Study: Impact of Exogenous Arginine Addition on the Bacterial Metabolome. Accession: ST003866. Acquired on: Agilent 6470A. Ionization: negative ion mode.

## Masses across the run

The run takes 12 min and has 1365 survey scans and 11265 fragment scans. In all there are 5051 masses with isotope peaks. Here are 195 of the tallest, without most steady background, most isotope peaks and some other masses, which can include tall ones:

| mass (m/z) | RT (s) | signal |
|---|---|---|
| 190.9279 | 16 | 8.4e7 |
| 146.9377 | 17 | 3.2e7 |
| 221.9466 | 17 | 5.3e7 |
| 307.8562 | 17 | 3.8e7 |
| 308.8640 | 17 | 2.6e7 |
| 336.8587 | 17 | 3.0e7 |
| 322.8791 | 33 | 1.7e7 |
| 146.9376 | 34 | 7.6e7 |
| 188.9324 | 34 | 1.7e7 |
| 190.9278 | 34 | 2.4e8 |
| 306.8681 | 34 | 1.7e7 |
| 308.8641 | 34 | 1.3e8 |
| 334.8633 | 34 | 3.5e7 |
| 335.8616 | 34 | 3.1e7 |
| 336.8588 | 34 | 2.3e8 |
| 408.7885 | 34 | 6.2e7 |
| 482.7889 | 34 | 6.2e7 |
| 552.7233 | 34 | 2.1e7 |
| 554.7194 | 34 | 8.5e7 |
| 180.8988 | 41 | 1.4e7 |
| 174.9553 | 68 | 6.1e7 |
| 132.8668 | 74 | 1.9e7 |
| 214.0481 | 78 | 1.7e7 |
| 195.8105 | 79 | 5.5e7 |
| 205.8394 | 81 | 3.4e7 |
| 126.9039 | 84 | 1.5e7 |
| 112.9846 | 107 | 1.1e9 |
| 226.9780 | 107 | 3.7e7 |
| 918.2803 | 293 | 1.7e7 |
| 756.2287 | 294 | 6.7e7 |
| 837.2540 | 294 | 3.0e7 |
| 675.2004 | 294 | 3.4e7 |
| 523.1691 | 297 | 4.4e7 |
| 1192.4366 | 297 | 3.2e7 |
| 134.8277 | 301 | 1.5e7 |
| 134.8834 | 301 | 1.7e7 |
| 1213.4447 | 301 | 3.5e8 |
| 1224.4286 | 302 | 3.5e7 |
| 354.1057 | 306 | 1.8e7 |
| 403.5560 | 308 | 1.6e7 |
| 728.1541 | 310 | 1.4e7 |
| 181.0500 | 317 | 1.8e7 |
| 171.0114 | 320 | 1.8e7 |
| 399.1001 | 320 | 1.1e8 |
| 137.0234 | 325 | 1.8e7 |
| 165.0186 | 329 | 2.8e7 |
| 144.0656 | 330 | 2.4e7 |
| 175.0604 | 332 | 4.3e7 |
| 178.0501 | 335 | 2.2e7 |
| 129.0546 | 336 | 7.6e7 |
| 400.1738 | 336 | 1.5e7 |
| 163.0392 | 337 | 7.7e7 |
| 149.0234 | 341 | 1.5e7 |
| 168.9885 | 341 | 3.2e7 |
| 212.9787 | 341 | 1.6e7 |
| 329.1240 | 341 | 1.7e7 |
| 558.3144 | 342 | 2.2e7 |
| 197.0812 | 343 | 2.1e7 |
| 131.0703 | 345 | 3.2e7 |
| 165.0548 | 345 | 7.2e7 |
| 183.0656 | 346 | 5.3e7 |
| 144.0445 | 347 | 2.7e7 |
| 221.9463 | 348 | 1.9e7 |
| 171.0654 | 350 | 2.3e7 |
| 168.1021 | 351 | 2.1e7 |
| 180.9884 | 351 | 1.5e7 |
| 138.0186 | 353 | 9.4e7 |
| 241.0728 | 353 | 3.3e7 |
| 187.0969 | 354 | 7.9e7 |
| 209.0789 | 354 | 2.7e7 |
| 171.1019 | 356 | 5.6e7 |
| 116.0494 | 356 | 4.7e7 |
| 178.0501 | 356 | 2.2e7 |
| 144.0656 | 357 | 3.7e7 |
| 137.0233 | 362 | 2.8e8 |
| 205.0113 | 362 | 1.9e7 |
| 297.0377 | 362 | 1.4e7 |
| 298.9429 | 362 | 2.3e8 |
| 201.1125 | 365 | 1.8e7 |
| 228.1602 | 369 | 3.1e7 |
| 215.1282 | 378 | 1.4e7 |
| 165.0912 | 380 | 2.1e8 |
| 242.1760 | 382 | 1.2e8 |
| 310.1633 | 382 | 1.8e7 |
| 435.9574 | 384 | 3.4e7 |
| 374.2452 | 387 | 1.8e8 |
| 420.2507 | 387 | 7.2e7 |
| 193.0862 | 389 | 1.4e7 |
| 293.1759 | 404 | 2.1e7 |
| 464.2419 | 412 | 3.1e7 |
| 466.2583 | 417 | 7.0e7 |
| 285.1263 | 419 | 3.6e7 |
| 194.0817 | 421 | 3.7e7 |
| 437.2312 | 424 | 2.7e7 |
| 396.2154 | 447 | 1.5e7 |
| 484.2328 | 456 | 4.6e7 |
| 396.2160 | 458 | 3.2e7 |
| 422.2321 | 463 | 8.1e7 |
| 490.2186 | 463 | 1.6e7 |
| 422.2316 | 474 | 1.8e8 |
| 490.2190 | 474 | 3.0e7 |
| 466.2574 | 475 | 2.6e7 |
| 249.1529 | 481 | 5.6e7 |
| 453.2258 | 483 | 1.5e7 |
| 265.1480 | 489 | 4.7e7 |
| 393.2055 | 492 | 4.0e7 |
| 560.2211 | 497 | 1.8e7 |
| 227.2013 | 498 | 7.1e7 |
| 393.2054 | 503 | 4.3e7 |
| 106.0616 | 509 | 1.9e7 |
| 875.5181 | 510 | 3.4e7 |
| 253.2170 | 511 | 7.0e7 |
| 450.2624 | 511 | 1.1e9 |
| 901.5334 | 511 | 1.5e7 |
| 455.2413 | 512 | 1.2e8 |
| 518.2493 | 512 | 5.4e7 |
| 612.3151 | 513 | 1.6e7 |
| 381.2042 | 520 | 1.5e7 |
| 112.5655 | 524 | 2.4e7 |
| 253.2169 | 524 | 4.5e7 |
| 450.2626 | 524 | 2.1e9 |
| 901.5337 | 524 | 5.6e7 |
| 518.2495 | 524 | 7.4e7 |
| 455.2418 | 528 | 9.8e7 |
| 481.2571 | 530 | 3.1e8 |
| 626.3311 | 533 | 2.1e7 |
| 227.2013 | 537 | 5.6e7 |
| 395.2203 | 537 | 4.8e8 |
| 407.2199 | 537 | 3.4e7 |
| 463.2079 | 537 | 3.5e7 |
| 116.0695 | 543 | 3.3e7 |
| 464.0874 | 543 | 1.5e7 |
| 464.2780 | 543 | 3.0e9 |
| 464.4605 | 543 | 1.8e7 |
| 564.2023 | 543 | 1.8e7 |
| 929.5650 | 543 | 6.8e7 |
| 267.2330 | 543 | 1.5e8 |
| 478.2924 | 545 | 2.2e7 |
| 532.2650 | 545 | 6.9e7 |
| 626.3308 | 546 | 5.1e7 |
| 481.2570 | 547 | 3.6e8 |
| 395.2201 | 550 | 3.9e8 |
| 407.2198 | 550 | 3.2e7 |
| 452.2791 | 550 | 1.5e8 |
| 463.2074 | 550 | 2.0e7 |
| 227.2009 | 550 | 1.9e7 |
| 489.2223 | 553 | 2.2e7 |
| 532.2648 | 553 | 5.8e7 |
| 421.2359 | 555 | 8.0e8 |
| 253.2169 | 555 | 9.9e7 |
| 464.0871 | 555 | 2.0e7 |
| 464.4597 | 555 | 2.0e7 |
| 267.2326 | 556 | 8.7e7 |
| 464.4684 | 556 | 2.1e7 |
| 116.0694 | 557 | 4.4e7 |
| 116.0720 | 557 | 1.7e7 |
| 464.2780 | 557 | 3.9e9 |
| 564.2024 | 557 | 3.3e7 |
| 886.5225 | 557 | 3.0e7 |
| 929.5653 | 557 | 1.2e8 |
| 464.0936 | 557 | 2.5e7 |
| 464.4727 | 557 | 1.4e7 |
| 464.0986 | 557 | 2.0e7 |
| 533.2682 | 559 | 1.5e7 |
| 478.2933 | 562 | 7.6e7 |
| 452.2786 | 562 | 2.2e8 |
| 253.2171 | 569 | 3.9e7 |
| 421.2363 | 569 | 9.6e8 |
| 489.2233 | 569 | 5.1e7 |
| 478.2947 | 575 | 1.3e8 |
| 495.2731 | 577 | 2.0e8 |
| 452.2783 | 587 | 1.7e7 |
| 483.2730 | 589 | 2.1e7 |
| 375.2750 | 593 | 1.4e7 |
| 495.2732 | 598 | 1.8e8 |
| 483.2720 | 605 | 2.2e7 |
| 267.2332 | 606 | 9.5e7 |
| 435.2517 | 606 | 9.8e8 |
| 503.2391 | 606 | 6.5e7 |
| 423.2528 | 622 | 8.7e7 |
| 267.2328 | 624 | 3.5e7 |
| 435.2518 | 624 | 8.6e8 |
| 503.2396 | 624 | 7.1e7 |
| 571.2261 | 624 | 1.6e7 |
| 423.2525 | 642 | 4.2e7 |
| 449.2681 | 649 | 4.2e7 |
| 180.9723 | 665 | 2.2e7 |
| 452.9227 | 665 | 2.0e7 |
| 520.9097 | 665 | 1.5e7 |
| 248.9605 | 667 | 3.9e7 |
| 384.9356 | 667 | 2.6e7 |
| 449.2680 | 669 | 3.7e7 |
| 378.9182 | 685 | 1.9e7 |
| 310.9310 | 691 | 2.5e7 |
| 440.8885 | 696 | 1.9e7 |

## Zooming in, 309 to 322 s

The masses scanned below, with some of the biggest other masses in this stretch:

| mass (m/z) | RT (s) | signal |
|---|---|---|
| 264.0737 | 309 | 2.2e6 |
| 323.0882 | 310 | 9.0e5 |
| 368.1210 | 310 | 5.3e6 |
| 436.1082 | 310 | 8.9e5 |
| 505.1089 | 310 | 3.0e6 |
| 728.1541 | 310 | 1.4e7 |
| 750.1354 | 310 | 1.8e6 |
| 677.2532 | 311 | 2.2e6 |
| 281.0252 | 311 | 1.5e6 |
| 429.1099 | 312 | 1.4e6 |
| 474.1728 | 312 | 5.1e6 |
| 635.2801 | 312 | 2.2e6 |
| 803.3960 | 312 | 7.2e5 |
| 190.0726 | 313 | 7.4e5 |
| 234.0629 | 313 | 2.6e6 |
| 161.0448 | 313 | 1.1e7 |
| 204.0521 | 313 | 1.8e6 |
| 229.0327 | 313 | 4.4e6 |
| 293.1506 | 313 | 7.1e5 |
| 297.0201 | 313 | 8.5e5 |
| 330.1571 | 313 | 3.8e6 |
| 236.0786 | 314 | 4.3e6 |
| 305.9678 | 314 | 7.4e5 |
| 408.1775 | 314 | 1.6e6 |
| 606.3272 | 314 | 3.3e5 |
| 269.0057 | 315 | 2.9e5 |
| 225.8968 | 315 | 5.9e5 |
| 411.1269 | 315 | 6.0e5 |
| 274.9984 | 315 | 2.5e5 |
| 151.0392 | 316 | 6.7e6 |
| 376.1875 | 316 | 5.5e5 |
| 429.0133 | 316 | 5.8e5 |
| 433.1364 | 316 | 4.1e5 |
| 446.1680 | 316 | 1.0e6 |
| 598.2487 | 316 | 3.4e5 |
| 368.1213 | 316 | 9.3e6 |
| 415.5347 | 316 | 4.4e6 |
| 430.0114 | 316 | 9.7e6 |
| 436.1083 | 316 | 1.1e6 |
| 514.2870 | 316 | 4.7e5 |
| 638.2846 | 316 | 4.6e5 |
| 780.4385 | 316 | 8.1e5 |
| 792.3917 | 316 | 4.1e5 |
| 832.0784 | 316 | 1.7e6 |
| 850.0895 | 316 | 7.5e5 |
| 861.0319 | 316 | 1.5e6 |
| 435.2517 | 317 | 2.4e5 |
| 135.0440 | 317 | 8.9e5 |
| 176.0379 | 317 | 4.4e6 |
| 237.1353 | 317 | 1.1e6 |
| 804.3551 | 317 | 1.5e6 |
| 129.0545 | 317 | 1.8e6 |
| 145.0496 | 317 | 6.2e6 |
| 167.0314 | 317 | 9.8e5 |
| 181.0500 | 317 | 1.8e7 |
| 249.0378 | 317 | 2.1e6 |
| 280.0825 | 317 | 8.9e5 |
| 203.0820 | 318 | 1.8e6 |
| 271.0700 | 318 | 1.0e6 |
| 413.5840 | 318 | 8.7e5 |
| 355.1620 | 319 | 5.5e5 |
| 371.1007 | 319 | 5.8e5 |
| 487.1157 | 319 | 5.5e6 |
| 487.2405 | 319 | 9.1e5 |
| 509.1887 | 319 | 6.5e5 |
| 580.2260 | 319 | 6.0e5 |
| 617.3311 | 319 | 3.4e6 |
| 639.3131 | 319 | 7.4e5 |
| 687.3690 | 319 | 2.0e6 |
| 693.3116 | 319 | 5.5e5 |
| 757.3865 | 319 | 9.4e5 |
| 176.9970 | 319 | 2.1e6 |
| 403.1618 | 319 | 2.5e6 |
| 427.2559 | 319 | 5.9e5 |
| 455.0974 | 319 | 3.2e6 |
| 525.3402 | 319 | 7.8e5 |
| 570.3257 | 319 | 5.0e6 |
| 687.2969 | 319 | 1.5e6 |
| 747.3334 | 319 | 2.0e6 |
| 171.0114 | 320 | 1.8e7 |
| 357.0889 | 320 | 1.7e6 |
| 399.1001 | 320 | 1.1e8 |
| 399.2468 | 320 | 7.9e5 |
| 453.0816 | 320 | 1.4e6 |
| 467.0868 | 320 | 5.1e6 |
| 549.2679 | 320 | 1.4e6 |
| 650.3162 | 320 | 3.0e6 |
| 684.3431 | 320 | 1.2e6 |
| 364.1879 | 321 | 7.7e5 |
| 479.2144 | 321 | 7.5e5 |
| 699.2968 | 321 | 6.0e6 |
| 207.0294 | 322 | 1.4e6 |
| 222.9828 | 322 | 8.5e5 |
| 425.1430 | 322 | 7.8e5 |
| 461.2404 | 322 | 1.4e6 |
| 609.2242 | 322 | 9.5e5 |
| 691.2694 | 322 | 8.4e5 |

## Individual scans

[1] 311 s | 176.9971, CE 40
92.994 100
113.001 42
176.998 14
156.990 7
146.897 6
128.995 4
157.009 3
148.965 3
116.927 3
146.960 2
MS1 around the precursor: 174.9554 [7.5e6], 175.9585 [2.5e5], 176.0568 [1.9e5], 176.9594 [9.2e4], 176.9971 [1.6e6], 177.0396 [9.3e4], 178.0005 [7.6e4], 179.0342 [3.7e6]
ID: The ion is C4H2F5O2-. This scan alone may not settle the call.
Fragment ions:
  176.998 = precursor
  156.990 = C4HF4O2- loss of HF
  113.001 = C3HF4- loss of CHFO2
  92.994 = C3F3- loss of CH2F2O2

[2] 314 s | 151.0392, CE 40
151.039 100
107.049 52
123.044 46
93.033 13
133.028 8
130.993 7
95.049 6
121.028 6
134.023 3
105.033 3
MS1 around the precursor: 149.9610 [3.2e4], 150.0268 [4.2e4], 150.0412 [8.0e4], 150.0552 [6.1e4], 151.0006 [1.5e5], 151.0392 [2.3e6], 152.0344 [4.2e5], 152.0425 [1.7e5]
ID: The ion is C8H7O3-.
Fragment ions:
  151.039 = precursor
  133.028 = C8H5O2- loss of H2O
  123.044 = C7H7O2- loss of CO
  121.028 = C7H5O2- loss of CH2O
  107.049 = C7H7O- loss of CO2
  105.033 = C7H5O- loss of CH2O2
  95.049 = C6H7O- loss of C2O2
  93.033 = C6H5O- loss of C2H2O2

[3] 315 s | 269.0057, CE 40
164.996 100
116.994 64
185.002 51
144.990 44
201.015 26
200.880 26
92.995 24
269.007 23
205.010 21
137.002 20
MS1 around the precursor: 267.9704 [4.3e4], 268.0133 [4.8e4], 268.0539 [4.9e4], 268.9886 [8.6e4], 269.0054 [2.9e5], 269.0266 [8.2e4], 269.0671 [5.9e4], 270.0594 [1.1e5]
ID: Tentative composition C7H4F7O3-. The spectrum may be mixed.
Fragment ions:
  205.010 = C6H3F6O- loss of CHFO2
  164.996 = C6HF4O-
  116.994 = C5F3-
  92.995 = C3F3-

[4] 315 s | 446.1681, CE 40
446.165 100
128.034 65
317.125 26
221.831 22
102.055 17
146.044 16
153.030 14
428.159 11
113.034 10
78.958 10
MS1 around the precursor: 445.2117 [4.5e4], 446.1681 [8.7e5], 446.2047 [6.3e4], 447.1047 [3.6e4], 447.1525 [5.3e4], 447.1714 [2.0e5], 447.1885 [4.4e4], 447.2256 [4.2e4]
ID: Precursor loses C5H7NO3 to 317.125. No confident formula. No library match.

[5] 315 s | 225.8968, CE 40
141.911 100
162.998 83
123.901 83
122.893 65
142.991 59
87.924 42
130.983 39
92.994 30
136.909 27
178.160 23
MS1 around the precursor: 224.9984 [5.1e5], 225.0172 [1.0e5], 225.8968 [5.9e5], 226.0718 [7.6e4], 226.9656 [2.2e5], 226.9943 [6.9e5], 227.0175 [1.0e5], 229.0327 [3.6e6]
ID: Reads as inorganic or metal-containing ion.

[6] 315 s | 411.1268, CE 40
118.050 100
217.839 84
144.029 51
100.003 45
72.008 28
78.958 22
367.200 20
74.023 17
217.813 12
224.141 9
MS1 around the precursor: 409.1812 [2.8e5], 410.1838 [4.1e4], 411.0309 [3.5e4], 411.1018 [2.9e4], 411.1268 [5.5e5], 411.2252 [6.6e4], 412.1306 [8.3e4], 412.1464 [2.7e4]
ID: [M-H]- of C15H20N6O8, probably N6-Threonylcarbamoyladenosine, CC(O)C(NC(=O)Nc1ncnc2c1ncn2C1OC(CO)C(O)C1O)C(=O)O.
Ranked candidates for C15H20N6O8 [M-H]-:
  N6-Threonylcarbamoyladenosine, CC(O)C(NC(=O)Nc1ncnc2c1ncn2C1OC(CO)C(O)C1O)C(=O)O 0.79
  not listed 0.21
Fragment ions:
  144.029 = C5H6NO4-
  118.050 = C4H8NO3-
  100.003 = C3H2NO3-
  74.023 = C2H4NO2- glycinate
  72.008 = C2H2NO2-

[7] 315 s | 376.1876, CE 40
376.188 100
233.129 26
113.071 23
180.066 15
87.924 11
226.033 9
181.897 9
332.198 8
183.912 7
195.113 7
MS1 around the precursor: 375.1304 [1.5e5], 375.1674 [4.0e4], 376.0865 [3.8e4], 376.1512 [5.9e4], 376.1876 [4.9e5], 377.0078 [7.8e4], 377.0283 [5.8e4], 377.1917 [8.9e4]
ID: Tentatively Val-Pro-Tyr, CC(C)C(N)C(=O)N1CCCC1C(=O)NC(Cc1ccc(O)cc1)C(=O)O or a related isomer (C19H27N3O5, [M-H]-). Class: Carboxylic acids and derivatives. This scan alone may not settle the call.
Fragment ions:
  376.188 = precursor
  332.198 = C18H26N3O3- loss of CO2
  233.129 = C13H17N2O2-
  195.113 = C10H15N2O2-
  180.066 = C9H10NO3-
  113.071 = C5H9N2O-

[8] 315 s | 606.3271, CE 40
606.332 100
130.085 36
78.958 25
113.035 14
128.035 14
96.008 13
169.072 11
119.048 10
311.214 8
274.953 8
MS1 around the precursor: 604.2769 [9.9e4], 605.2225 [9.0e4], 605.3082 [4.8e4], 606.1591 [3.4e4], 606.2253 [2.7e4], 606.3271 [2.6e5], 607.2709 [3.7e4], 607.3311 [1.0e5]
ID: No confident formula. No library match.

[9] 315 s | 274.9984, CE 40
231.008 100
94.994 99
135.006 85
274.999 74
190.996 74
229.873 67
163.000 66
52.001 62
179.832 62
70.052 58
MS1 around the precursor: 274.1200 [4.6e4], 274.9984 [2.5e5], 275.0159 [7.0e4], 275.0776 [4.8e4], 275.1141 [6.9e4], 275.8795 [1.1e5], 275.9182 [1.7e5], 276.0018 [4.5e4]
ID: Tentative composition C11H6F3O3S-.
Fragment ions:
  274.999 = precursor
  231.008 = C10H6F3OS- loss of CO2
  135.006 = C5H2F3O-

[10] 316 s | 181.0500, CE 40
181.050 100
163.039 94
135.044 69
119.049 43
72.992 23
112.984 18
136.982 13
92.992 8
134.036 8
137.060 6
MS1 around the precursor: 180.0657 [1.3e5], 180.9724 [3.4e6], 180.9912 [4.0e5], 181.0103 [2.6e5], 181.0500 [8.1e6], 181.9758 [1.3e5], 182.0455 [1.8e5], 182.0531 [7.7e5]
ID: C9H10O4, seen as [M-H]-. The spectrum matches Hydroxyphenyllactic acid, O=C(O)C(O)Cc1ccc(O)cc1 (MSI level 2). Alternative with the same formula: 4-Hydroxyphenyllactic acid (CC(O)(C(=O)O)c1ccc(O)cc1). Class: Phenylpropanoids and polyketides / Phenylpropanoic acids.
Fragment ions:
  181.050 = precursor
  163.039 = C9H7O3- loss of H2O
  135.044 = C8H7O2- loss of CH2O2
  119.049 = C8H7O- loss of CH2O3
  72.992 = C2HO3-

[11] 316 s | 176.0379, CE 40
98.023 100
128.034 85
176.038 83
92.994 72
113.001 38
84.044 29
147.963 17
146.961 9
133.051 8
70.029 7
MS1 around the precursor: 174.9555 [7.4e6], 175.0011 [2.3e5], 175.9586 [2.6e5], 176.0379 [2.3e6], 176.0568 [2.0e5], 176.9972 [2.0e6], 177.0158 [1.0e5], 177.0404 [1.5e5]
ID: Precursor loses CH4S to 128.034. No confident formula. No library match.

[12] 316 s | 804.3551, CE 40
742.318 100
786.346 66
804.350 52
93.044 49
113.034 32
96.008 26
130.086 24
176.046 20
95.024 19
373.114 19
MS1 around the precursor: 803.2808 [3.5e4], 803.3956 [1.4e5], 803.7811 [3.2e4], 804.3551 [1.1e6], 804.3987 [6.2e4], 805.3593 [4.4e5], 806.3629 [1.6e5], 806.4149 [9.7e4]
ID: Precursor loses H2O to 786.346. No confident formula. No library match.

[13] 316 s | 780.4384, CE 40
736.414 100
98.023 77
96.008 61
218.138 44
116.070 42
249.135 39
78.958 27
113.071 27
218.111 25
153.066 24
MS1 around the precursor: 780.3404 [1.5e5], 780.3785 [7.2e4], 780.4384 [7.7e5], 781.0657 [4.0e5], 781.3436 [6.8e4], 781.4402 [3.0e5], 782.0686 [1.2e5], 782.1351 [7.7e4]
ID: No confident formula. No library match.

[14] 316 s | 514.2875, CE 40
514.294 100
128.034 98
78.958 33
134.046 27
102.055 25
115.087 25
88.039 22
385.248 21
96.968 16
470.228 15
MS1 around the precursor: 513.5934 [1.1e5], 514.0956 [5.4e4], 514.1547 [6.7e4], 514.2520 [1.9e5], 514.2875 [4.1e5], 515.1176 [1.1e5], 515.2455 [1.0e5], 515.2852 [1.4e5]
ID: No confident formula. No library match. The spectrum may be mixed.

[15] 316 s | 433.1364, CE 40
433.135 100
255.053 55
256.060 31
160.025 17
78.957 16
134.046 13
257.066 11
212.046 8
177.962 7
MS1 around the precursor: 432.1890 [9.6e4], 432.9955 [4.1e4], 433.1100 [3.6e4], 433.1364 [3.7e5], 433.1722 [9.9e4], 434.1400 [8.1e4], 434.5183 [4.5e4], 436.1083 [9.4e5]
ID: Tentative composition C19H21N4O8-. This ion alone may not settle the call.
Fragment ions:
  433.135 = precursor
  256.060 = C14H10NO4-
  212.046 = C11H6N3O2-
  177.962 = C3NO8-
  160.025 = C5H6NO5-
  134.046 = C4H8NO4-

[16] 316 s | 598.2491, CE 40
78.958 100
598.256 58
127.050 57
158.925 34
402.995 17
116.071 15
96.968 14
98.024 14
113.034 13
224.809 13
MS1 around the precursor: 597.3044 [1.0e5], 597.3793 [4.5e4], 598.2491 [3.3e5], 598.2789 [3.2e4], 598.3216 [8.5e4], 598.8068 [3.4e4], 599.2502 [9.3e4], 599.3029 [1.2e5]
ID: No confident formula. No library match.

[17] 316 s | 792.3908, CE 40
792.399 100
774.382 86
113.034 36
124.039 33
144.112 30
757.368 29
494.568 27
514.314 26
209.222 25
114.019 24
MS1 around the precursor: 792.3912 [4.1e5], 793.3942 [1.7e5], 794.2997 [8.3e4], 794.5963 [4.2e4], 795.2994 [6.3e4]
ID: Precursor loses H2O to 774.382. No confident formula. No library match.

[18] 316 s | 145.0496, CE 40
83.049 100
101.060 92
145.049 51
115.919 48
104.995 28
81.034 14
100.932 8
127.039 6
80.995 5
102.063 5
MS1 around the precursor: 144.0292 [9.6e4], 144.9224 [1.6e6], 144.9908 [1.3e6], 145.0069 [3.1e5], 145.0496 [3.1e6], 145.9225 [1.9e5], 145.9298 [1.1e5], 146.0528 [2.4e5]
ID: The ion is C6H9O4-. This scan alone may not settle the call. The spectrum may be mixed.
Fragment ions:
  145.049 = precursor
  127.039 = C6H7O3- loss of H2O
  101.060 = C5H9O2- loss of CO2
  83.049 = C5H7O- loss of CH2O3
  81.034 = C5H5O- loss of CH2O2 + H2O

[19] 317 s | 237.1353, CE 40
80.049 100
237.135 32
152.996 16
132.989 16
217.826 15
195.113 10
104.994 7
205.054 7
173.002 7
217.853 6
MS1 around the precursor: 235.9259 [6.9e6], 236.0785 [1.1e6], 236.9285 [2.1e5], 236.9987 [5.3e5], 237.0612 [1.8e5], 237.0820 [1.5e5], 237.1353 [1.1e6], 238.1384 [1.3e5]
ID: Candidate ion formulas, none certain: C11H17N4O2-, score 0.39. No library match. The spectrum may be mixed.

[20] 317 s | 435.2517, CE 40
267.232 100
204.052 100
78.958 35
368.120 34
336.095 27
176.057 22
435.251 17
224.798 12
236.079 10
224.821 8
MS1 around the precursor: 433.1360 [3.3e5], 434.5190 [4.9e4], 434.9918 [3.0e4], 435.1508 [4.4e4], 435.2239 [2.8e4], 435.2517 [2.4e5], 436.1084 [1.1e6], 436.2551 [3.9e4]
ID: C21H40O7P-; most likely C21H41O7P as [M-H]-. No structure assigned. Some main peaks are unassigned, so the spectrum may be mixed.

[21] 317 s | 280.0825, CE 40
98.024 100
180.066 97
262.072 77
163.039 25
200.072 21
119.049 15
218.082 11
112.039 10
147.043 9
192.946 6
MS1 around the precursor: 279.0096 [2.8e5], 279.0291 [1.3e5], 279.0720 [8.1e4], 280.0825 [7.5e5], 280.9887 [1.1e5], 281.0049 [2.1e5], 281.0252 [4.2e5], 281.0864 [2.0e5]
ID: [M-H]- of C13H15NO6, probably O=C(O)CCC(=O)NC(Cc1ccc(O)cc1)C(=O)O. Class: Carboxylic acids and derivatives.
Ranked candidates for C13H15NO6 [M-H]-:
  O=C(O)CCC(=O)NC(Cc1ccc(O)cc1)C(=O)O 0.74
  not listed 0.26
Fragment ions:
  262.072 = C13H12NO5- loss of H2O
  218.082 = C12H12NO3- loss of CH2O3
  200.072 = C12H10NO2- loss of CH4O4
  180.066 = C9H10NO3-
  163.039 = C9H7O3-
  119.049 = C8H7O-
  112.039 = C5H6NO2-
  98.024 = C4H4NO2-

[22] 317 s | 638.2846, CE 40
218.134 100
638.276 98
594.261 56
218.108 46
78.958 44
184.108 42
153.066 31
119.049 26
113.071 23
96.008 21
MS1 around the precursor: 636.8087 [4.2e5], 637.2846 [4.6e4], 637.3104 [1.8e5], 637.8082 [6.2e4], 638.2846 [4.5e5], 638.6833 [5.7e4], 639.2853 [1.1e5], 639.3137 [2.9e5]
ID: No confident formula. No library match.

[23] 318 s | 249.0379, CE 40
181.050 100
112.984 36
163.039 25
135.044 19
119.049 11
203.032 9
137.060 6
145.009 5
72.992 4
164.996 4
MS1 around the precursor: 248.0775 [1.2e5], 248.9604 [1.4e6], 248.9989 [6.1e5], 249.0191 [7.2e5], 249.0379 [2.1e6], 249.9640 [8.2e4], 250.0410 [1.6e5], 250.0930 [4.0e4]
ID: Comes out with scan 10, and the two masses fit one molecule, C9H10O4, as [M-H]- there and [M-H+HCOONa]- here. So this ion is probably C10H10NaO6-.
Fragment ions:
  203.032 = C9H8NaO4- loss of CH2O2
  181.050 = C9H9O4- loss of CHNaO2
  163.039 = C9H7O3- loss of CH3NaO3
  137.060 = C8H9O2-
  135.044 = C8H7O2-
  119.049 = C8H7O-
  112.984 = C2H2NaO4-
  72.992 = C2HO3-

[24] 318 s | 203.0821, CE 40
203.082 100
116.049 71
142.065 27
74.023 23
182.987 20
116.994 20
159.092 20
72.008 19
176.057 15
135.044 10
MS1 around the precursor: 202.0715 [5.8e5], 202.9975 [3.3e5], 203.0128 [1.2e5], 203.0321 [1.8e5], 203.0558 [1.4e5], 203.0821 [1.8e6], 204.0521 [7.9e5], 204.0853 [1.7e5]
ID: Level 3: C11H12N2O2 | [M-H]- | Tryptophan or isomer | NC(Cc1c[nH]c2ccccc12)C(=O)O. (Indoles and derivatives).
Fragment ions:
  203.082 = precursor
  159.092 = C10H11N2- loss of CO2
  142.065 = C10H8N- loss of CH3NO2
  116.049 = C8H6N- loss of C3H5NO2
  74.023 = C2H4NO2-
  72.008 = C2H2NO2-

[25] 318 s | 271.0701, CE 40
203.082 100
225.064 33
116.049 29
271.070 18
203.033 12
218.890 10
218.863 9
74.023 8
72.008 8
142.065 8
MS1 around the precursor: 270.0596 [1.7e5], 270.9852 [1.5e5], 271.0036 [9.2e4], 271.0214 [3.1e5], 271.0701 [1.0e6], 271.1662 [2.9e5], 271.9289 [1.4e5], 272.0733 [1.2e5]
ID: Appears at about the same time as scan 24, and together they fit one molecule, C11H12N2O2, as [M-H]- there and [M-H+HCOONa]- here. The ion is then C12H12N2NaO4-.
Fragment ions:
  271.070 = precursor
  225.064 = C11H10N2NaO2- loss of CH2O2
  203.082 = C11H11N2O2- loss of CHNaO2
  142.065 = C10H8N-
  116.049 = C8H6N-
  74.023 = C2H4NO2-
  72.008 = C2H2NO2-

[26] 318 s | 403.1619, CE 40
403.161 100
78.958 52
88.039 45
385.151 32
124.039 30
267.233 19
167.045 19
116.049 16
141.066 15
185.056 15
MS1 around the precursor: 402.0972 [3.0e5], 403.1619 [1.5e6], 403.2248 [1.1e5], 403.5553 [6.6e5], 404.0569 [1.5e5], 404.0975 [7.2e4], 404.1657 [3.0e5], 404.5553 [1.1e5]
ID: The ion is C19H23N4O6-. Class: Polypeptides.
Fragment ions:
  403.161 = precursor
  385.151 = C19H21N4O5- loss of H2O
  185.056 = C7H9N2O4-
  167.045 = C7H7N2O3-
  141.066 = C6H9N2O2-
  124.039 = C6H6NO2-
  116.049 = C8H6N-
  88.039 = C3H6NO2-

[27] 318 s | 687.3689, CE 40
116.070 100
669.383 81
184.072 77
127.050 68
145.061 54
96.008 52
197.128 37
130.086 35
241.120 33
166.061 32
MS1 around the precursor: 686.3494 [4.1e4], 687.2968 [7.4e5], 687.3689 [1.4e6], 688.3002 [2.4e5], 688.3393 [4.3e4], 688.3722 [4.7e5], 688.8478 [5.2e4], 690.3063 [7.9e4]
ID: No confident formula. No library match.

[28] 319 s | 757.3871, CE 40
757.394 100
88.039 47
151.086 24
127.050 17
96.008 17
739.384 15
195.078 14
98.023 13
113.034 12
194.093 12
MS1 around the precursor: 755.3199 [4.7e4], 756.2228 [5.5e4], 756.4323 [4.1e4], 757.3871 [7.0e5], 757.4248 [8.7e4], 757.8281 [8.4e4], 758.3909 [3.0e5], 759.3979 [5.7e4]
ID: No confident formula. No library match.

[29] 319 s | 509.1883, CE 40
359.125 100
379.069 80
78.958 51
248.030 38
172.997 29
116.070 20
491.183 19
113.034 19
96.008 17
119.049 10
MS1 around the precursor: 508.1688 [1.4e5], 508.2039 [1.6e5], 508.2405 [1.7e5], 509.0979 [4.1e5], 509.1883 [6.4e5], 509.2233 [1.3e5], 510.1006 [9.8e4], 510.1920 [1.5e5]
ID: Reads as metal adduct ion.

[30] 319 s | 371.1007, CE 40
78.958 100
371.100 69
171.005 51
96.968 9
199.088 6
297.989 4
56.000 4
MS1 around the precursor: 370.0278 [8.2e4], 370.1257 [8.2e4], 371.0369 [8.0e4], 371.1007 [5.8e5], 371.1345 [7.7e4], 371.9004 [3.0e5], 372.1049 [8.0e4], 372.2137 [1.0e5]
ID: Candidate ion formulas, none certain: C15H20N2O7P-, score 0.23. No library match.

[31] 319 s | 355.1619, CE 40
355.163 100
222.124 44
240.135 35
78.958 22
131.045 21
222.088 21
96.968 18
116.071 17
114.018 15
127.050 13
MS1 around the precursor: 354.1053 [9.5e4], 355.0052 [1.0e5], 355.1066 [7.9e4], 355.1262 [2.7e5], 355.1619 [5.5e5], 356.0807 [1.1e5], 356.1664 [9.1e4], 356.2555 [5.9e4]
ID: Tentative composition C15H23N4O6-.
Ranked candidates for C15H24N4O6 [M-H]-:
  Valopicitabine, CC(C)C(N)C(=O)OC1C(CO)OC(n2ccc(=N)nc2O)C1(C)O 0.26
  not listed 0.74
Fragment ions:
  355.163 = precursor
  240.135 = C11H18N3O3-
  222.124 = C11H16N3O2-
  222.088 = C10H12N3O3-
  131.045 = C4H7N2O3-
  127.050 = C5H7N2O2-
  116.071 = C5H10NO2-
  114.018 = C4H4NO3-

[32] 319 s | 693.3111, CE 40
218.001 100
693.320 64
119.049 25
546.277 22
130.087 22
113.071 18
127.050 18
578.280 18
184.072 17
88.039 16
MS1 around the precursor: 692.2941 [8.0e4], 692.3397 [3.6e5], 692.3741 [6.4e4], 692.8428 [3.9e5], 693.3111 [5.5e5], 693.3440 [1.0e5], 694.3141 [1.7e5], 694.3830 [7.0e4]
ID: No confident formula. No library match.

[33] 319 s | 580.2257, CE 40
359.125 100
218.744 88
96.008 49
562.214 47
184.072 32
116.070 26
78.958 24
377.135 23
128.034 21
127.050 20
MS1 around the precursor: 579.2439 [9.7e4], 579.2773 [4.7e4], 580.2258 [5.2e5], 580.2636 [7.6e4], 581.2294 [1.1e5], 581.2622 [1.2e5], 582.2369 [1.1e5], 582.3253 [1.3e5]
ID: Precursor loses H2O to 562.214. No confident formula. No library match.

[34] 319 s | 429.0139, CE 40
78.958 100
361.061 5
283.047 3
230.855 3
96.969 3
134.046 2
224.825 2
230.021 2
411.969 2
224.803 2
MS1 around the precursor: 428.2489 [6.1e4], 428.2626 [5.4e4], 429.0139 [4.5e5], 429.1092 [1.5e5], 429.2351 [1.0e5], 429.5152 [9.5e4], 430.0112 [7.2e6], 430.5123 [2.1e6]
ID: Reads as inorganic or metal-containing ion.

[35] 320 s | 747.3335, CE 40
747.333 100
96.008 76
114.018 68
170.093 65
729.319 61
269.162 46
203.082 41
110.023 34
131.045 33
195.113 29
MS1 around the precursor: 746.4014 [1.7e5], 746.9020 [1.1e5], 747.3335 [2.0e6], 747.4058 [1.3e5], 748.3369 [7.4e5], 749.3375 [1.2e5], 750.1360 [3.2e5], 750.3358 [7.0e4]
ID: Precursor loses H2O to 729.319. No confident formula. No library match.

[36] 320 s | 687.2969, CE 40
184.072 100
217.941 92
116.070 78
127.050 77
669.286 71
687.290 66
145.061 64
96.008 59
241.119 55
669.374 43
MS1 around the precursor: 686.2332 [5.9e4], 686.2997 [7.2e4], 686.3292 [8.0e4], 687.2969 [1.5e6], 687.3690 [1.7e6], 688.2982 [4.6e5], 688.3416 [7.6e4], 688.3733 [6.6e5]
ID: Precursor loses H2O to 669.286. Candidate ion formulas, none certain: C31H47N2O15-, score 0.15. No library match. The spectrum may be mixed.

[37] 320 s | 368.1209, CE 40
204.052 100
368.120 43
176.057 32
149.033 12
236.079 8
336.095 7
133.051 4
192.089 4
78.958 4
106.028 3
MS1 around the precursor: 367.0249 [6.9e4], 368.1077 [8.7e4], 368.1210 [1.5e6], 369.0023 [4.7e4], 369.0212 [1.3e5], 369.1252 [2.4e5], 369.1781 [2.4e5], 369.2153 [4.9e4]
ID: C14H18N5O7-; most likely C14H19N5O7 as [M-H]-. No structure assigned. Class: Purine nucleosides.
Ranked candidates for C14H19N5O7 [M-H]-:
  N2-(1-Methoxycarbonylethyl)guanosine, COC(=O)C(C)Nc1nc2c(ncn2C2OC(CO)C(O)C2O)c(=O)[nH]1 0.46
  not listed 0.54
Fragment ions:
  368.120 = precursor
  336.095 = C13H14N5O6- loss of CH4O
  192.089 = C8H10N5O-

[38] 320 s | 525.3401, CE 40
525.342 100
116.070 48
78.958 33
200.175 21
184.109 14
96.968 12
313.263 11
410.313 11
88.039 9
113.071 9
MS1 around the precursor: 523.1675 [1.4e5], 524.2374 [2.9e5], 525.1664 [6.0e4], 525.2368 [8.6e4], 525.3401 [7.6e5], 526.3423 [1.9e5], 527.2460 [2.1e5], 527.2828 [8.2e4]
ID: No confident formula. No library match.

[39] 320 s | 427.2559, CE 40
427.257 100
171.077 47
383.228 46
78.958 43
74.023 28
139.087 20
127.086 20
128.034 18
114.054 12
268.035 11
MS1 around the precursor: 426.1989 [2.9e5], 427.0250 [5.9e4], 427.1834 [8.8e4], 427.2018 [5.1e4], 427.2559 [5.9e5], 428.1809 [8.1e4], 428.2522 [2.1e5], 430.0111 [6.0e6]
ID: No confident formula. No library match.

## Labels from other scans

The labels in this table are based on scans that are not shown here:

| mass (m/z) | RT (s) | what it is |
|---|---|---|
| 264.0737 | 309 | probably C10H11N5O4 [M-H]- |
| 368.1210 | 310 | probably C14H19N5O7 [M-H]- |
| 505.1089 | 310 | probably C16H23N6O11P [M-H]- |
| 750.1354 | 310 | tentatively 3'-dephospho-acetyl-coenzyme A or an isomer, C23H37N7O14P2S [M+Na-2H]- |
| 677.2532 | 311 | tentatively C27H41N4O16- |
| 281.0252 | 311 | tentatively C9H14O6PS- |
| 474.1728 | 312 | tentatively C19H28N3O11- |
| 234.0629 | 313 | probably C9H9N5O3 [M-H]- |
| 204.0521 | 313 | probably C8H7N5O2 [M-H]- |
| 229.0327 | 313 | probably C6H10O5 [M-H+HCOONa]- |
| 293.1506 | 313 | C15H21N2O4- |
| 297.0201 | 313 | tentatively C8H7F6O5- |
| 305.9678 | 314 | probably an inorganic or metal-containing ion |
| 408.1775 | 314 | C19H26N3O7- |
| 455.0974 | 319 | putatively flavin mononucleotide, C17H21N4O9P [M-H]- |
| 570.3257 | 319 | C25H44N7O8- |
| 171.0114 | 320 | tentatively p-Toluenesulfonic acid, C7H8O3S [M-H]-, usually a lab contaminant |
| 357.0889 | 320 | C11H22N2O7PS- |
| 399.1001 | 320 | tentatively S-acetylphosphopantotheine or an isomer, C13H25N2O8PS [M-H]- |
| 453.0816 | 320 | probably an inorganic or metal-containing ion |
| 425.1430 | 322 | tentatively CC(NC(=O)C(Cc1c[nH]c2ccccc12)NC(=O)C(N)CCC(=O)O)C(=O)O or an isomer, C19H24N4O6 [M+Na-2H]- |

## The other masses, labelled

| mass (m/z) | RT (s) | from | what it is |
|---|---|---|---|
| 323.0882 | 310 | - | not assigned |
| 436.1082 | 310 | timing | probably [M-H+HCOONa]- of the molecule that gives 368.1210 (C14H19N5O7) |
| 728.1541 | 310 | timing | probably [M-H]- of the molecule that gives 750.1354 (tentatively 3'-dephospho-acetyl-coenzyme A or an isomer) |
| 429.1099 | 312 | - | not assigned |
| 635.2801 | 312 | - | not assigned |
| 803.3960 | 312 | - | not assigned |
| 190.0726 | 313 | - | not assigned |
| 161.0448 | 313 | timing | probably [M-H]- of the molecule that gives 229.0327 (C6H10O5) |
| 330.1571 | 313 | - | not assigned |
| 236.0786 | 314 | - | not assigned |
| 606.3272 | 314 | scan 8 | not assigned |
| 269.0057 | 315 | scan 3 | tentatively C7H4F7O3- (the spectrum may be mixed) |
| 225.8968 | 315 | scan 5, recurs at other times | probably an inorganic or metal-containing ion (perhaps background, or a peak's tail) |
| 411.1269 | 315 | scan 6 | likely N6-Threonylcarbamoyladenosine, C15H20N6O8 [M-H]- |
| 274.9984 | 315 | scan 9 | tentatively C11H6F3O3S- |
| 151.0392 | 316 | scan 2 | C8H7O3- |
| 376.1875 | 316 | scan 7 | tentatively Val-Pro-Tyr or an isomer, C19H27N3O5 [M-H]- |
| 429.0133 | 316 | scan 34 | probably an inorganic or metal-containing ion |
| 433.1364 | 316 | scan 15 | tentatively C19H21N4O8- |
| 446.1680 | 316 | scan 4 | not assigned |
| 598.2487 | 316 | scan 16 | not assigned |
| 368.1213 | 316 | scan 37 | probably C14H19N5O7 [M-H]- |
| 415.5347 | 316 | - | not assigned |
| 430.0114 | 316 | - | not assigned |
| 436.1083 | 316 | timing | probably [M-H+HCOONa]- of the molecule that gives 368.1213 (C14H19N5O7) |
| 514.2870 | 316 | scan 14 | not assigned |
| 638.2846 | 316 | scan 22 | not assigned |
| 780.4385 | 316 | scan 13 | not assigned |
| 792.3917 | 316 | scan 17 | not assigned |
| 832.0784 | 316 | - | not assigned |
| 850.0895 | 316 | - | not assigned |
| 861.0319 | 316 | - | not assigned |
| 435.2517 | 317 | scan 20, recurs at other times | probably C21H41O7P [M-H]- (the spectrum may be mixed) (perhaps background, or a peak's tail) |
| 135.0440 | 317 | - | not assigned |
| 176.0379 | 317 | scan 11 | not assigned |
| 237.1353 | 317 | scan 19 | not assigned |
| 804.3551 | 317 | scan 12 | not assigned |
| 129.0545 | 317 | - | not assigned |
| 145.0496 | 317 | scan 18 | probably C6H9O4- (the spectrum may be mixed) |
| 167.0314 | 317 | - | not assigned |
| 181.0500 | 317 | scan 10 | putatively Hydroxyphenyllactic acid or an isomer, C9H10O4 [M-H]- |
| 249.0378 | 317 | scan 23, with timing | probably [M-H+HCOONa]- of the molecule that gives 181.0500 (putatively Hydroxyphenyllactic acid or an isomer) |
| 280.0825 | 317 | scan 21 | likely O=C(O)CCC(=O)NC(Cc1ccc(O)cc1)C(=O)O, C13H15NO6 [M-H]- |
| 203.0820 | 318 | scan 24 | tentatively Tryptophan or an isomer, C11H12N2O2 [M-H]- |
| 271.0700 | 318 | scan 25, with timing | probably [M-H+HCOONa]- of the molecule that gives 203.0820 (tentatively Tryptophan or an isomer) |
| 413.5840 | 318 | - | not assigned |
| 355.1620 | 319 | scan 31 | tentatively C15H23N4O6- |
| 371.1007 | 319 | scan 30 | not assigned |
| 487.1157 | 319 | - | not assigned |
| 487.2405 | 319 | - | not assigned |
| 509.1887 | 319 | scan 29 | probably a metal adduct ion |
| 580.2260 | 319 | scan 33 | not assigned |
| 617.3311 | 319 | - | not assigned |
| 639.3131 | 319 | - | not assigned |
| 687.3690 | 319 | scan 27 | not assigned |
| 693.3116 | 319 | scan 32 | not assigned |
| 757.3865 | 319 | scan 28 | not assigned |
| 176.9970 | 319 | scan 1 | probably C4H2F5O2- |
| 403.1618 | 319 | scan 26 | C19H23N4O6- |
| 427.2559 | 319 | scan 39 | not assigned |
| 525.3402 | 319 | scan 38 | not assigned |
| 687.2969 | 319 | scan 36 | not assigned |
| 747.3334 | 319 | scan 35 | not assigned |
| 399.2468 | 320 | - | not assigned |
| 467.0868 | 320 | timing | probably [M-H+HCOONa]- of the molecule that gives 399.1001 (tentatively S-acetylphosphopantotheine or an isomer) |
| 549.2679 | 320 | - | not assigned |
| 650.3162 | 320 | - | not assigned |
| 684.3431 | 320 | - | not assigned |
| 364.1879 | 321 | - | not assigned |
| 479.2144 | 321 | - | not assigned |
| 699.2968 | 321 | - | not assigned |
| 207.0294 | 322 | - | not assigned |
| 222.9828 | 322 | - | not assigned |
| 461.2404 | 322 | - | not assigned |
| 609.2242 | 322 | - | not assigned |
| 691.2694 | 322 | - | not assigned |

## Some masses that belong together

- At 310 s, 2 masses probably come from one molecule, tentatively 3'-dephospho-acetyl-coenzyme A or an isomer (C23H37N7O14P2S): 750.1354 [M+Na-2H]- and 728.1541 [M-H]-.
- At 310 s, 2 masses probably come from one molecule, C14H19N5O7: 368.1210 [M-H]- and 436.1082 [M-H+HCOONa]-.
- At 313 s, 2 masses probably come from one molecule, C6H10O5: 229.0327 [M-H+HCOONa]- and 161.0448 [M-H]-.
- At 316 s, 2 masses probably come from one molecule, C14H19N5O7: 368.1213 [M-H]- and 436.1083 [M-H+HCOONa]-.
- At 317 s, 2 masses probably come from one molecule, putatively Hydroxyphenyllactic acid or an isomer (C9H10O4): 181.0500 [M-H]- and 249.0378 [M-H+HCOONa]-.
- At 318 s, 2 masses probably come from one molecule, tentatively Tryptophan or an isomer (C11H12N2O2): 203.0820 [M-H]- and 271.0700 [M-H+HCOONa]-.
- At 320 s, 2 masses probably come from one molecule, tentatively S-acetylphosphopantotheine or an isomer (C13H25N2O8PS): 399.1001 [M-H]- and 467.0868 [M-H+HCOONa]-.